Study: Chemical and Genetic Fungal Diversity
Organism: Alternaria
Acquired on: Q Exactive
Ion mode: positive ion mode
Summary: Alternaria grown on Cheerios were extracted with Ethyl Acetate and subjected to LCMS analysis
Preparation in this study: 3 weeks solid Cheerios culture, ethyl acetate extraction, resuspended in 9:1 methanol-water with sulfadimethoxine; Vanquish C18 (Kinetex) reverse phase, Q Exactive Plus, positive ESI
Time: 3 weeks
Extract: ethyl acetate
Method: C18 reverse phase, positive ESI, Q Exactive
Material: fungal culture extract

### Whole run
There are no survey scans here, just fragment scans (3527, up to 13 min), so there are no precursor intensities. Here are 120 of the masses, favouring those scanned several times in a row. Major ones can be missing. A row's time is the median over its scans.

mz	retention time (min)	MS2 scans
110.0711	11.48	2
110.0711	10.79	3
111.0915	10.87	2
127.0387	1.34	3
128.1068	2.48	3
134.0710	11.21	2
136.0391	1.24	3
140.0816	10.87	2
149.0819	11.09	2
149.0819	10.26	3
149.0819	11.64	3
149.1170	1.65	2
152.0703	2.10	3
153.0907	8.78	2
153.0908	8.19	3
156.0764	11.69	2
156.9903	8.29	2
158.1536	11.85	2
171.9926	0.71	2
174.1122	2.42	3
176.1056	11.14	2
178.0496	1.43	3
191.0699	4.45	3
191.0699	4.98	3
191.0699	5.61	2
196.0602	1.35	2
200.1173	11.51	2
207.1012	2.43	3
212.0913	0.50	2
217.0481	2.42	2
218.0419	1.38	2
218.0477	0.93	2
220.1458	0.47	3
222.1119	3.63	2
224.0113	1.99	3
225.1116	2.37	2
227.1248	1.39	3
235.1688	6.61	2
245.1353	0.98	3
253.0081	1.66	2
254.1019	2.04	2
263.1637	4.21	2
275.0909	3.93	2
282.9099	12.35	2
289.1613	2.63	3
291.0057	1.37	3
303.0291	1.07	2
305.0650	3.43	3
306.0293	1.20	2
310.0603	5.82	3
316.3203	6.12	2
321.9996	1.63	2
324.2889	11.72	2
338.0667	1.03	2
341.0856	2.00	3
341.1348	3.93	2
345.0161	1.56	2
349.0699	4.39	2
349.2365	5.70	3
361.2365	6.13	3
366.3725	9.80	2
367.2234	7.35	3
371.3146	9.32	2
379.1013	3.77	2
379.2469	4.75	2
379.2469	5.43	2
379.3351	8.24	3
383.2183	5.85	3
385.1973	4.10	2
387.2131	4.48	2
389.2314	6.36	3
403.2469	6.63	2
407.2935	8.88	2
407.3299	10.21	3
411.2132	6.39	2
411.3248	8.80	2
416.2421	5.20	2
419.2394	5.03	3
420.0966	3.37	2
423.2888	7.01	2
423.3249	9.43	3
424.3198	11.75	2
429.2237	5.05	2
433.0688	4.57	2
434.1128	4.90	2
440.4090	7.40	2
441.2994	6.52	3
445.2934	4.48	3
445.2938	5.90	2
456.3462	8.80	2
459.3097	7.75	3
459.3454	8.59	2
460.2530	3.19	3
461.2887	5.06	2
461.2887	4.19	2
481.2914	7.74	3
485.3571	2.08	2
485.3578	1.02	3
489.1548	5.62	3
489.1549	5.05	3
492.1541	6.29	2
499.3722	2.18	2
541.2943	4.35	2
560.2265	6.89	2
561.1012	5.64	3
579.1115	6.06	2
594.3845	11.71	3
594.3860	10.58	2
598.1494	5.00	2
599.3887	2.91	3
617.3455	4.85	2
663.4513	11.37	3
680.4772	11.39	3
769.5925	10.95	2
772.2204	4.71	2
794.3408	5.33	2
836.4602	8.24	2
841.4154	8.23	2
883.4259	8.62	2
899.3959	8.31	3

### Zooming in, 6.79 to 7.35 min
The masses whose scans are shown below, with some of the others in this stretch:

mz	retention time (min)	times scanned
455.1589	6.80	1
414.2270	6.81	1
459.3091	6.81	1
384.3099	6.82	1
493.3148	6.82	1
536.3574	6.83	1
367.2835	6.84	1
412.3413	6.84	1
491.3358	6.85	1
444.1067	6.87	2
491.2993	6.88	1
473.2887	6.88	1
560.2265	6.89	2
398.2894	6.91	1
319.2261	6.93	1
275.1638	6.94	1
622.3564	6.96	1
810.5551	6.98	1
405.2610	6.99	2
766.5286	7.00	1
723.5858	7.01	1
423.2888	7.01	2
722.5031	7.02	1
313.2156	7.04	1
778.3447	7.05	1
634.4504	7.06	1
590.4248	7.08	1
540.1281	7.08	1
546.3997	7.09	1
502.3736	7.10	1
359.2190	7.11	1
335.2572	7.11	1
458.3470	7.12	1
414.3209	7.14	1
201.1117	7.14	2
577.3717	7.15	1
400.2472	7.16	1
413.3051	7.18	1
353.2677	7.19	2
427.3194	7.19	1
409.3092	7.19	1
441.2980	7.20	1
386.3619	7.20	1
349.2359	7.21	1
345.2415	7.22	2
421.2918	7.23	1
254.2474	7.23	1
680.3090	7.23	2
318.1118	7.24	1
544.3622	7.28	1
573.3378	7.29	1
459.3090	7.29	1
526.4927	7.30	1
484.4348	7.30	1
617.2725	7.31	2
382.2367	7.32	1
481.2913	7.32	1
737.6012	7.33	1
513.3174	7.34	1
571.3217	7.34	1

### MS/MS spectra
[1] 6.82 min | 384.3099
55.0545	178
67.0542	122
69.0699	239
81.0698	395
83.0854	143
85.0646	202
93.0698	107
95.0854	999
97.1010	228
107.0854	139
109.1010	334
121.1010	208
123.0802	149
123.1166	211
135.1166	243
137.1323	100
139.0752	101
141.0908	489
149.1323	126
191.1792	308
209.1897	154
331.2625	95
Ion formula C22H42NO4+; adduct and structure open.
Peak formulas, by exact mass:
  331.2625 C22H35O2+ loss of 2 H2O + NH3
  209.1897 C14H25O+
  191.1792 C14H23+
  149.1323 C11H17+
  141.0908 C8H13O2+
  139.0752 C8H11O2+
  137.1323 C10H17+
  135.1166 C10H15+
  123.1166 C9H15+
  123.0802 C8H11O+
  121.1010 C9H13+
  109.1010 C8H13+
  107.0854 C8H11+
  97.1010 C7H13+
  95.0854 C7H11+
  93.0698 C7H9+
  85.0646 C5H9O+
  83.0854 C6H11+
  81.0698 C6H9+
  69.0699 C5H9+
  67.0542 C5H7+
  55.0545 C4H7+

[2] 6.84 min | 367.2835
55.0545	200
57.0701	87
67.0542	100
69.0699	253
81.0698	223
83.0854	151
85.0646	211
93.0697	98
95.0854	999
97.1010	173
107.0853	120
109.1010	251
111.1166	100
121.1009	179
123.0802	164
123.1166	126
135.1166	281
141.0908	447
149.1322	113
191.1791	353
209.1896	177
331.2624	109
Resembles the [M+H-H2O]+ spectrum of MG 16:1 (m/z 311.2581); the precursor differs by +C3H4O. (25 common, 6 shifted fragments) Ion formula C22H39O4+. The scaffold is a hypothesis.
Peak formulas, by exact mass:
  149.1322 C11H17+
  141.0908 C8H13O2+
  135.1166 C10H15+
  123.1166 C9H15+
  123.0802 C8H11O+
  121.1009 C9H13+
  111.1166 C8H15+
  109.1010 C8H13+
  107.0853 C8H11+
  97.1010 C7H13+
  95.0854 C7H11+
  93.0697 C7H9+
  85.0646 C5H9O+
  83.0854 C6H11+
  81.0698 C6H9+
  69.0699 C5H9+
  67.0542 C5H7+
  57.0701 C4H9+
  55.0545 C4H7+

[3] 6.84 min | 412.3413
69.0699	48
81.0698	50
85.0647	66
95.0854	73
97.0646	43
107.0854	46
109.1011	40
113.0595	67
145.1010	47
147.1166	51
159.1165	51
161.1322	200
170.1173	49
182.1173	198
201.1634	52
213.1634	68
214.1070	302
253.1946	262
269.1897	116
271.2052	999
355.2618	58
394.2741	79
Ranked ion formulas (unconfirmed): C24H46NO4+ 0.14. Small ions: 161.1322 C12H17+, 159.1165 C12H15+, 147.1166 C11H15+, 113.0595 C6H9O2+, 95.0854 C7H11+, 85.0647 C5H9O+, 81.0698 C6H9+.

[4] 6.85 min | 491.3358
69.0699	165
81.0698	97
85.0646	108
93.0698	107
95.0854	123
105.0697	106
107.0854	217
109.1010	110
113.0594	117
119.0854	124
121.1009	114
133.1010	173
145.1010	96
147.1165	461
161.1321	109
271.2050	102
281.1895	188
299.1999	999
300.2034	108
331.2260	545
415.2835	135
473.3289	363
Ion formula C29H47O6+; adduct and structure open.
Peak formulas, by exact mass:
  415.2835 C26H39O4+ loss of C3H8O2
  331.2260 C21H31O3+
  299.1999 C20H27O2+
  271.2050 C19H27O+
  161.1321 C12H17+
  147.1165 C11H15+
  145.1010 C11H13+
  133.1010 C10H13+
  121.1009 C9H13+
  119.0854 C9H11+
  113.0594 C6H9O2+
  109.1010 C8H13+
  107.0854 C8H11+
  105.0697 C8H9+
  95.0854 C7H11+
  93.0698 C7H9+
  85.0646 C5H9O+
  81.0698 C6H9+
  69.0699 C5H9+

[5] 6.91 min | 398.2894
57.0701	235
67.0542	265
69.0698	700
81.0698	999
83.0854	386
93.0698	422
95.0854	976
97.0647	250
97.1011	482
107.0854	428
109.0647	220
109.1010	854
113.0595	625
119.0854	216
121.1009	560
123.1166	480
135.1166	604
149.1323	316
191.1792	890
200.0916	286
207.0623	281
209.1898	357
Ion formula C22H40NO5+; adduct and structure open.
Peak formulas, by exact mass:
  209.1898 C14H25O+
  200.0916 C9H14NO4+
  191.1792 C14H23+
  149.1323 C11H17+
  135.1166 C10H15+
  123.1166 C9H15+
  121.1009 C9H13+
  119.0854 C9H11+
  113.0595 C6H9O2+
  109.1010 C8H13+
  109.0647 C7H9O+
  107.0854 C8H11+
  97.1011 C7H13+
  97.0647 C6H9O+
  95.0854 C7H11+
  93.0698 C7H9+
  83.0854 C6H11+
  81.0698 C6H9+
  69.0698 C5H9+
  67.0542 C5H7+
  57.0701 C4H9+

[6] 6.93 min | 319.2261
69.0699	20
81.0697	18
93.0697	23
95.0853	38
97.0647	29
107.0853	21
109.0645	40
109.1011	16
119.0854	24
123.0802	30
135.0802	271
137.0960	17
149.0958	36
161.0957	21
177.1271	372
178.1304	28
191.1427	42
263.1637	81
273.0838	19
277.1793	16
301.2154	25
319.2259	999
Ion formula C20H31O3+; adduct and structure open.
Peak formulas, by exact mass:
  319.2259 precursor
  301.2154 C20H29O2+ loss of H2O
  277.1793 C17H25O3+ loss of C3H6
  263.1637 C16H23O3+ loss of C4H8
  191.1427 C13H19O+
  177.1271 C12H17O+
  161.0957 C11H13O+
  149.0958 C10H13O+
  137.0960 C9H13O+
  135.0802 C9H11O+
  123.0802 C8H11O+
  119.0854 C9H11+
  109.1011 C8H13+
  109.0645 C7H9O+
  107.0853 C8H11+
  97.0647 C6H9O+
  95.0853 C7H11+
  93.0697 C7H9+
  81.0697 C6H9+
  69.0699 C5H9+

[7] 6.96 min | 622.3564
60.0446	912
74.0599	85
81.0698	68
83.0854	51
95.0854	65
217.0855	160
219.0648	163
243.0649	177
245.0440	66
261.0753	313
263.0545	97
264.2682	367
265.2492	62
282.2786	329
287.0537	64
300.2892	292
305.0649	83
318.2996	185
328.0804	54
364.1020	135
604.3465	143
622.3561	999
Tentative composition C33H52NO10+.
Peak formulas, by exact mass:
  622.3561 precursor
  604.3465 C33H50NO9+ loss of H2O
  364.1020 C17H18NO8+
  328.0804 C17H14NO6+
  318.2996 C18H40NO3+
  305.0649 C15H13O7+
  300.2892 C18H38NO2+
  287.0537 C15H11O6+
  282.2786 C18H36NO+
  264.2682 C18H34N+
  263.0545 C13H11O6+
  261.0753 C14H13O5+
  245.0440 C13H9O5+
  243.0649 C14H11O4+
  219.0648 C12H11O4+
  217.0855 C13H13O3+
  95.0854 C7H11+
  83.0854 C6H11+
  81.0698 C6H9+
  74.0599 C3H8NO+
  60.0446 C2H6NO+

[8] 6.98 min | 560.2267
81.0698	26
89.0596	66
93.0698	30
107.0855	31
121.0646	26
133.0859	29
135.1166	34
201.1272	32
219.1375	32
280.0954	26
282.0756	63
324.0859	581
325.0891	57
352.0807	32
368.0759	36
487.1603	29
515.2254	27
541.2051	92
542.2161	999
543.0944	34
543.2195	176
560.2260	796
Ion C32H34NO8+; neutral C32H33NO8, RDBE 17; structure open.
Peak formulas, by exact mass:
  560.2260 precursor
  542.2161 C32H32NO7+ loss of H2O
  324.0859 C18H14NO5+
  282.0756 C16H12NO4+

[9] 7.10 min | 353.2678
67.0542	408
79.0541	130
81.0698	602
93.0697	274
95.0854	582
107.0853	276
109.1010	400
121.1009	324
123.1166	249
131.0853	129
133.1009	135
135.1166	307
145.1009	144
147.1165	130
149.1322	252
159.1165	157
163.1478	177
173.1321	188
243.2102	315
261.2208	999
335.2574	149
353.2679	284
Lipid MG 18:3 (C21H36O4, [M+H]+); chains and positions are not fixed.
Peak formulas, by exact mass:
  353.2679 precursor
  335.2574 C21H35O3+ loss of H2O
  261.2208 C18H29O+ loss of C3H8O3
  243.2102 C18H27+
  173.1321 C13H17+
  163.1478 C12H19+
  159.1165 C12H15+
  149.1322 C11H17+
  147.1165 C11H15+
  145.1009 C11H13+
  135.1166 C10H15+
  133.1009 C10H13+
  131.0853 C10H11+
  123.1166 C9H15+
  121.1009 C9H13+
  109.1010 C8H13+
  107.0853 C8H11+
  95.0854 C7H11+
  93.0697 C7H9+
  81.0698 C6H9+
  79.0541 C6H7+
  67.0542 C5H7+

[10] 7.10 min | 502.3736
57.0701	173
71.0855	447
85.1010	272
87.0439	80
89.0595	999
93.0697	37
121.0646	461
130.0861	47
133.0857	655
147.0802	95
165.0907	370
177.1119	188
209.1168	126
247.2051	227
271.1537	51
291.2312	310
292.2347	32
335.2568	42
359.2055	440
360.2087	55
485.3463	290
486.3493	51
Ion C27H52NO7+, likely [M+NH4]+ of C27H48O7; structure open. Class: Benzene and substituted derivatives.
Peak formulas, by exact mass:
  485.3463 C27H49O7+ loss of NH3
  359.2055 C18H31O7+
  271.1537 C14H23O5+
  247.2051 C17H27O+
  209.1168 C12H17O3+
  165.0907 C10H13O2+
  147.0802 C10H11O+
  121.0646 C8H9O+
  87.0439 C4H7O2+
  85.1010 C6H13+
  71.0855 C5H11+
  57.0701 C4H9+
Candidates for C27H48O7 [M+NH4]+, with the chance of each:
  CCCCCCC(C)(C)c1ccc(OCCOCCOCCOCCOCCOCCO)cc1: 0.21
  CCCCCCCCCc1ccc(OCCOCCOCCOCCOCCOCCO)cc1: 0.14
  not listed: 0.65

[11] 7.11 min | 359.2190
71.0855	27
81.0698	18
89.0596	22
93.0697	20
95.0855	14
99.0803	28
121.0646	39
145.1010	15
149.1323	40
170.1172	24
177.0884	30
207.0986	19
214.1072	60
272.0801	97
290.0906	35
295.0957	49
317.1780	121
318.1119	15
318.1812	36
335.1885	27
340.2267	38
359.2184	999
Ion formula C20H32NaO4+; adduct and structure open. This scan alone may not settle the call.

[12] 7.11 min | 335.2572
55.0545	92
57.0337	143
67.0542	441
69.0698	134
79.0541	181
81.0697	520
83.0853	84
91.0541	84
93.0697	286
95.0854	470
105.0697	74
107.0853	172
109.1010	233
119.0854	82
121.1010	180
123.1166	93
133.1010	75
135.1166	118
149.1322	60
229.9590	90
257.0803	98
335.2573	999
Elutes with scan 9, and the two masses fit one molecule, C21H36O4, as [M+H]+ there and [M+H-H2O]+ here. Tentatively the lipid MG 18:3 (C21H36O4, [M+H-H2O]+).
Peak formulas, by exact mass:
  335.2573 precursor
  149.1322 C11H17+
  135.1166 C10H15+
  133.1010 C10H13+
  123.1166 C9H15+
  121.1010 C9H13+
  119.0854 C9H11+
  109.1010 C8H13+
  107.0853 C8H11+
  105.0697 C8H9+
  95.0854 C7H11+
  93.0697 C7H9+
  91.0541 C7H7+
  83.0853 C6H11+
  81.0697 C6H9+
  79.0541 C6H7+
  69.0698 C5H9+
  67.0542 C5H7+
  57.0337 C3H5O+
  55.0545 C4H7+

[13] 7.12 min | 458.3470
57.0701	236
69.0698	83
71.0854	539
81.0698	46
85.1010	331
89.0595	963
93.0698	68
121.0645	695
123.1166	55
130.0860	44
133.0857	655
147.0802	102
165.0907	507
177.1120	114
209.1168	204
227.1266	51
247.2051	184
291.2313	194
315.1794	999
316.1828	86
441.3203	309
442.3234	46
Ion C25H48NO6+, likely [M+NH4]+ of C25H44O6; structure open. Class: Benzene and substituted derivatives.
Peak formulas, by exact mass:
  441.3203 C25H45O6+ loss of NH3
  315.1794 C16H27O6+
  247.2051 C17H27O+
  227.1266 C12H19O4+
  209.1168 C12H17O3+
  165.0907 C10H13O2+
  147.0802 C10H11O+
  123.1166 C9H15+
  121.0645 C8H9O+
  93.0698 C7H9+
  85.1010 C6H13+
  81.0698 C6H9+
  71.0854 C5H11+
  69.0698 C5H9+
  57.0701 C4H9+
Candidates for C25H44O6 [M+NH4]+, with the chance of each:
  CCCCCCC(C)(C)c1ccc(OCCOCCOCCOCCOCCO)cc1: 0.28
  CCCCCCCCCc1ccc(OCCOCCOCCOCCOCCO)cc1: 0.14
  not listed: 0.58

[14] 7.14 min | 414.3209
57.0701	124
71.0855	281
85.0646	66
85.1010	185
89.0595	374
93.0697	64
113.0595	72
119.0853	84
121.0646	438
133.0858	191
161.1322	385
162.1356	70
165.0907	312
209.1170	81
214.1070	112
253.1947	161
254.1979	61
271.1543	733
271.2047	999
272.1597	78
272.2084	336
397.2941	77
Ion C23H44NO5+, likely [M+NH4]+ of C23H40O5; structure open. This scan alone may not settle the call.
Peak formulas, by exact mass:
  397.2941 C23H41O5+ loss of NH3
  271.1543 C14H23O5+
  214.1070 C10H16NO4+
  209.1170 C12H17O3+
  165.0907 C10H13O2+
  161.1322 C12H17+
  121.0646 C8H9O+
  119.0853 C9H11+
  113.0595 C6H9O2+
  93.0697 C7H9+
  85.1010 C6H13+
  85.0646 C5H9O+
  71.0855 C5H11+
  57.0701 C4H9+
Candidates for C23H40O5 [M+NH4]+, with the chance of each:
  CCCCCCC(C)(C)c1ccc(OCCOCCOCCOCCO)cc1: 0.10
  not listed: 0.90

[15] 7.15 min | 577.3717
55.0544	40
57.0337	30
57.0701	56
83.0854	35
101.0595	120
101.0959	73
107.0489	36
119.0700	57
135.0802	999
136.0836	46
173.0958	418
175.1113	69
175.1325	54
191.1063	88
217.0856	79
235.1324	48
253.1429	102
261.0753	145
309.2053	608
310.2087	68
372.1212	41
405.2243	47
Ion C33H53O8+, likely [M+H]+ of C33H52O8; structure open.
Peak formulas, by exact mass:
  309.2053 C18H29O4+
  261.0753 C14H13O5+
  253.1429 C14H21O4+
  235.1324 C14H19O3+
  217.0856 C13H13O3+
  191.1063 C12H15O2+
  175.1325 C9H19O3+
  175.1113 C12H15O+
  173.0958 C12H13O+
  135.0802 C9H11O+
  119.0700 C5H11O3+
  101.0959 C6H13O+
  101.0595 C5H9O2+
  57.0701 C4H9+
  55.0544 C4H7+
Candidates for C33H52O8 [M+H]+, with the chance of each:
  CCCCOCCOCC(O)COc1ccc(C(C)(C)c2ccc(OCC(O)COCCOCCCC)cc2)cc1 (in silico): 0.17
  not listed: 0.83

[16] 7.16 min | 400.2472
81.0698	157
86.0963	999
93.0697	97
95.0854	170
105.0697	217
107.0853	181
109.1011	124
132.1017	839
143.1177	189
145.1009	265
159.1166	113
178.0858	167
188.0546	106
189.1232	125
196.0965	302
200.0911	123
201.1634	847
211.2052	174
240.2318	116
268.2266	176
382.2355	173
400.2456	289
Tentatively Altersetin, CC=CC=CC1C=CC2CC(C)CCC2C1(C)C(O)=C1C(=O)NC(C(C)O)C1=O or a related isomer (C24H33NO4, [M+H]+).
Peak formulas, by exact mass:
  400.2456 precursor
  268.2266 C16H30NO2+
  211.2052 C14H27O+
  201.1634 C15H21+
  200.0911 C9H14NO4+
  196.0965 C10H14NO3+
  178.0858 C10H12NO2+
  159.1166 C12H15+
  145.1009 C11H13+
  132.1017 C6H14NO2+
  109.1011 C8H13+
  107.0853 C8H11+
  105.0697 C8H9+
  95.0854 C7H11+
  93.0697 C7H9+
  86.0963 C5H12N+
  81.0698 C6H9+
Candidates for C24H33NO4 [M+H]+, with the chance of each:
  Altersetin, CC=CC=CC1C=CC2CC(C)CCC2C1(C)C(O)=C1C(=O)NC(C(C)O)C1=O: 0.27
  CC=CC=CC1C=CC2CC(C)CCC2C1(C)C(O)=C1C(=O)C(CO)N(C)C1=O: 0.13
  not listed: 0.60

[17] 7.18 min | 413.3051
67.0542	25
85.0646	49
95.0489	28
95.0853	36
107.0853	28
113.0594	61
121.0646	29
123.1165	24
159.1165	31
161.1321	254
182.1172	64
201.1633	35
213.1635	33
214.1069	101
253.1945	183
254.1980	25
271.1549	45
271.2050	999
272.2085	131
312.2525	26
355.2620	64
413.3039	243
Ion C27H41O3+, likely [M+H]+ of C27H40O3; structure open.
Peak formulas, by exact mass:
  413.3039 precursor
  355.2620 C24H35O2+ loss of C3H6O
  271.2050 C19H27O+
  253.1945 C19H25+
  161.1321 C12H17+
  113.0594 C6H9O2+
  85.0646 C5H9O+

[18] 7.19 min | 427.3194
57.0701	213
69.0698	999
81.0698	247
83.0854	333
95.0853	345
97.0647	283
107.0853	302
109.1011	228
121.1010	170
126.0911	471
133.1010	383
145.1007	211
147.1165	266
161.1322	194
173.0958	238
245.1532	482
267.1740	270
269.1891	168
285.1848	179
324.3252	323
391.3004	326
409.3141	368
Small ions: 161.1322 C12H17+, 147.1165 C11H15+, 145.1007 C11H13+, 133.1010 C10H13+, 126.0911 C7H12NO+, 121.1010 C9H13+, 109.1011 C8H13+, 107.0853 C8H11+, 97.0647 C6H9O+, 95.0853 C7H11+, 83.0854 C6H11+, 81.0698 C6H9+, 69.0698 C5H9+, 57.0701 C4H9+.

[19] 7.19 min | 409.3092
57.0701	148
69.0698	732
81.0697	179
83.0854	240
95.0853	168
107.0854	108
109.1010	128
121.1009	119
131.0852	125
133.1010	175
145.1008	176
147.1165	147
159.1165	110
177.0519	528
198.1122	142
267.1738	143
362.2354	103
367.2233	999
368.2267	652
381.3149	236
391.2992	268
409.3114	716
Tentative composition C28H41O2+.
Peak formulas, by exact mass:
  409.3114 precursor
  391.2992 C28H39O+ loss of H2O
  381.3149 C27H41O+ loss of CO
  267.1738 C19H23O+
  159.1165 C12H15+
  147.1165 C11H15+
  145.1008 C11H13+
  133.1010 C10H13+
  131.0852 C10H11+
  121.1009 C9H13+
  109.1010 C8H13+
  107.0854 C8H11+
  95.0853 C7H11+
  83.0854 C6H11+
  81.0697 C6H9+
  69.0698 C5H9+
  57.0701 C4H9+

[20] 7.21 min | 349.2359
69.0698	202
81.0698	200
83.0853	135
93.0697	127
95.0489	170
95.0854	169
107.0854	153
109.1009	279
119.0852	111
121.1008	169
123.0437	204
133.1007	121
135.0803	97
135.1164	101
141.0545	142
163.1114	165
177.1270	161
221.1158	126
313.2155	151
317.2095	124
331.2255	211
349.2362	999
Ion formula C21H33O4+; adduct and structure open. Class: Prenol lipids. This scan alone may not settle the call.
Peak formulas, by exact mass:
  349.2362 precursor
  331.2255 C21H31O3+ loss of H2O
  317.2095 C20H29O3+ loss of CH4O
  313.2155 C21H29O2+ loss of 2 H2O
  221.1158 C13H17O3+
  177.1270 C12H17O+
  163.1114 C11H15O+
  141.0545 C7H9O3+
  135.1164 C10H15+
  135.0803 C9H11O+
  133.1007 C10H13+
  123.0437 C7H7O2+
  121.1008 C9H13+
  119.0852 C9H11+
  109.1009 C8H13+
  107.0854 C8H11+
  95.0854 C7H11+
  95.0489 C6H7O+
  93.0697 C7H9+
  83.0853 C6H11+
  81.0698 C6H9+
  69.0698 C5H9+

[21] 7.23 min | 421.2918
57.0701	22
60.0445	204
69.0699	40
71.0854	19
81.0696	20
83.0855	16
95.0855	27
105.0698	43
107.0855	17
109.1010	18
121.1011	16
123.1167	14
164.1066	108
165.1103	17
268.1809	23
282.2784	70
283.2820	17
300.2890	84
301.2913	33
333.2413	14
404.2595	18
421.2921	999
Small ions: 164.1066 C10H14NO+, 123.1167 C9H15+, 121.1011 C9H13+, 109.1010 C8H13+, 107.0855 C8H11+, 105.0698 C8H9+, 95.0855 C7H11+, 83.0855 C6H11+, 81.0696 C6H9+, 71.0854 C5H11+, 69.0699 C5H9+, 60.0445 C2H6NO+, 57.0701 C4H9+.

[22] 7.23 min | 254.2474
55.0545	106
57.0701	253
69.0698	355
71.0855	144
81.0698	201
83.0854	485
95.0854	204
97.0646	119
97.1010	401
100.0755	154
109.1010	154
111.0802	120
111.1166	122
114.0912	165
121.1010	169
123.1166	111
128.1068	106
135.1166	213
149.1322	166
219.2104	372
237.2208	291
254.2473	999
Ion C16H32NO+, likely [M+H]+ of C16H31NO; structure open. Class: Fatty Acyls.
Peak formulas, by exact mass:
  254.2473 precursor
  237.2208 C16H29O+ loss of NH3
  219.2104 C16H27+ loss of H2O + NH3
  135.1166 C10H15+
  128.1068 C7H14NO+
  123.1166 C9H15+
  121.1010 C9H13+
  114.0912 C6H12NO+
  111.1166 C8H15+
  111.0802 C7H11O+
  109.1010 C8H13+
  100.0755 C5H10NO+
  97.1010 C7H13+
  97.0646 C6H9O+
  95.0854 C7H11+
  83.0854 C6H11+
  81.0698 C6H9+
  71.0855 C5H11+
  69.0698 C5H9+
  57.0701 C4H9+
  55.0545 C4H7+

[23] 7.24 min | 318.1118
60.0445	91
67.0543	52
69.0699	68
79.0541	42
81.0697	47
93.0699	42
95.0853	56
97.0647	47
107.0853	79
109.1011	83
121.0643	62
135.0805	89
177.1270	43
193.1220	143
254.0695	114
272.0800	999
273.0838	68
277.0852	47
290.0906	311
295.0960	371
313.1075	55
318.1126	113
Small ions: 135.0805 C9H11O+, 121.0643 C8H9O+, 109.1011 C8H13+, 107.0853 C8H11+, 95.0853 C7H11+, 69.0699 C5H9+, 67.0543 C5H7+, 60.0445 C2H6NO+.

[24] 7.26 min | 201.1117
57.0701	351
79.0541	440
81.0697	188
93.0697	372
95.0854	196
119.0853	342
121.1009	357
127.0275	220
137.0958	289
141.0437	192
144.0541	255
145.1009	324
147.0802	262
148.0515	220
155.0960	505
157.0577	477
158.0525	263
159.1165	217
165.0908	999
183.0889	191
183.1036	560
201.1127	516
Ion C10H17O4+, likely [M+H]+ of C10H16O4; structure open.
Peak formulas, by exact mass:
  201.1127 precursor
  165.0908 C10H13O2+ loss of 2 H2O
  147.0802 C10H11O+ loss of 3 H2O
  137.0958 C9H13O+ loss of CH2O2 + H2O
  121.1009 C9H13+ loss of CH4O4
  119.0853 C9H11+
  95.0854 C7H11+
  93.0697 C7H9+
  81.0697 C6H9+
  79.0541 C6H7+
  57.0701 C4H9+

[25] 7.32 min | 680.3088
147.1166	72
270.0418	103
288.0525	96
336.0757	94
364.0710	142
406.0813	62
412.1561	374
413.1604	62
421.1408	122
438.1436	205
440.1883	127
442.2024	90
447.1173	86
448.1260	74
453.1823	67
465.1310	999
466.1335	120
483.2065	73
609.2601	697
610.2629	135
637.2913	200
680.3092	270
Small ions: 147.1166 C11H15+.

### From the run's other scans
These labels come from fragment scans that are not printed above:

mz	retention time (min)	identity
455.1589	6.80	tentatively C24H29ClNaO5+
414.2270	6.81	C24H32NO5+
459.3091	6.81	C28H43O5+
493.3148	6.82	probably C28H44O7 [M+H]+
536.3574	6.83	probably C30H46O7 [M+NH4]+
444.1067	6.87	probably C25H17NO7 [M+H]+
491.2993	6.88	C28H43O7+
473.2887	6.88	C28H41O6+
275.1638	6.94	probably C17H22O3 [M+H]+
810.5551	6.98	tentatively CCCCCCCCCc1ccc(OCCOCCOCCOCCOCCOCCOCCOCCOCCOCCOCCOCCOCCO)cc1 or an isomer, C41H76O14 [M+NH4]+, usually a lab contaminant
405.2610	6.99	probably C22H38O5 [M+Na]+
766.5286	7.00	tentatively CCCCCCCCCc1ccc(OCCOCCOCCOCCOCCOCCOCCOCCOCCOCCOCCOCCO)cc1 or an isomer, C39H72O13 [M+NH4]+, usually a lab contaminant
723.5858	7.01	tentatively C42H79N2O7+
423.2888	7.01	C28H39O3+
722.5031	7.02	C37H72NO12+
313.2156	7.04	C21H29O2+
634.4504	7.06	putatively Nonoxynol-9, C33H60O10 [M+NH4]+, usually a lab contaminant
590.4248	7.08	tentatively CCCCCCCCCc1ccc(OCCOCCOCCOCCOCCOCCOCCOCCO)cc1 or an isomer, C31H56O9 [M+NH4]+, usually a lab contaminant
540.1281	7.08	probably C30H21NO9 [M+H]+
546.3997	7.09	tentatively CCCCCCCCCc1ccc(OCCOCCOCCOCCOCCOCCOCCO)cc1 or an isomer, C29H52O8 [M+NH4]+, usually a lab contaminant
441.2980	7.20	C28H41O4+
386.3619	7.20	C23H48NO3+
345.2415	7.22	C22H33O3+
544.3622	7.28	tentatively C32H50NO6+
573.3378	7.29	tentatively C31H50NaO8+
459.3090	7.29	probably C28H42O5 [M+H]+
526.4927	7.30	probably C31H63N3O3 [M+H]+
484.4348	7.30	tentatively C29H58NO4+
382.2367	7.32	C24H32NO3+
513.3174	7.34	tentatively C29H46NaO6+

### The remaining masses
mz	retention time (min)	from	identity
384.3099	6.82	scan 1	C22H42NO4+
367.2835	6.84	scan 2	C22H39O4+
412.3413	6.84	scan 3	not assigned
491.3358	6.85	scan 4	C29H47O6+
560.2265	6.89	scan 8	C32H34NO8+
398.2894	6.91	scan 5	C22H40NO5+
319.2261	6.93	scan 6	C20H31O3+
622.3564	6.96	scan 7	tentatively C33H52NO10+
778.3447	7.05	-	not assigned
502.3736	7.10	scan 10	probably C27H48O7 [M+NH4]+, in a PEG-type series, so probably a contaminant
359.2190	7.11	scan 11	probably C20H32NaO4+
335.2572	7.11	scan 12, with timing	probably [M+H-H2O]+ of the molecule that gives 353.2677 (MG 18:3)
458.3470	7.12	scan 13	probably C25H44O6 [M+NH4]+, in a PEG-type series, so probably a contaminant
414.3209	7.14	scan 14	probably C23H40O5 [M+NH4]+
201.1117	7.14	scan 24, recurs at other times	probably C10H16O4 [M+H]+ (perhaps background, or a peak's tail)
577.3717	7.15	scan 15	probably C33H52O8 [M+H]+
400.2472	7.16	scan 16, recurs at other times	tentatively Altersetin or an isomer, C24H33NO4 [M+H]+ (perhaps background, or a peak's tail)
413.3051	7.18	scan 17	probably C27H40O3 [M+H]+
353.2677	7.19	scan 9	MG 18:3, C21H36O4 [M+H]+
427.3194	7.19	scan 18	not assigned
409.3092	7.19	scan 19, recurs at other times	tentatively C28H41O2+ (perhaps background, or a peak's tail)
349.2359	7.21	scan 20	probably C21H33O4+
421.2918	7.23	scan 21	not assigned
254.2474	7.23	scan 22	probably C16H31NO [M+H]+
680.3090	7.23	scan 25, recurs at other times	not assigned (perhaps background, or a peak's tail)
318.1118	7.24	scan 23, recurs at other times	not assigned (perhaps background, or a peak's tail)
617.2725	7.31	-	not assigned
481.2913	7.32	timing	probably [M+Na]+ of the molecule that gives 459.3090 (C28H42O5)
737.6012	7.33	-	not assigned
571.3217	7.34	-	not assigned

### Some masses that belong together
- At 7.19 min, 2 masses probably come from one molecule, MG 18:3 (C21H36O4): 353.2677 [M+H]+ and 335.2572 [M+H-H2O]+.
- At 7.29 min, 2 masses probably come from one molecule, C28H42O5: 459.3090 [M+H]+ and 481.2913 [M+Na]+.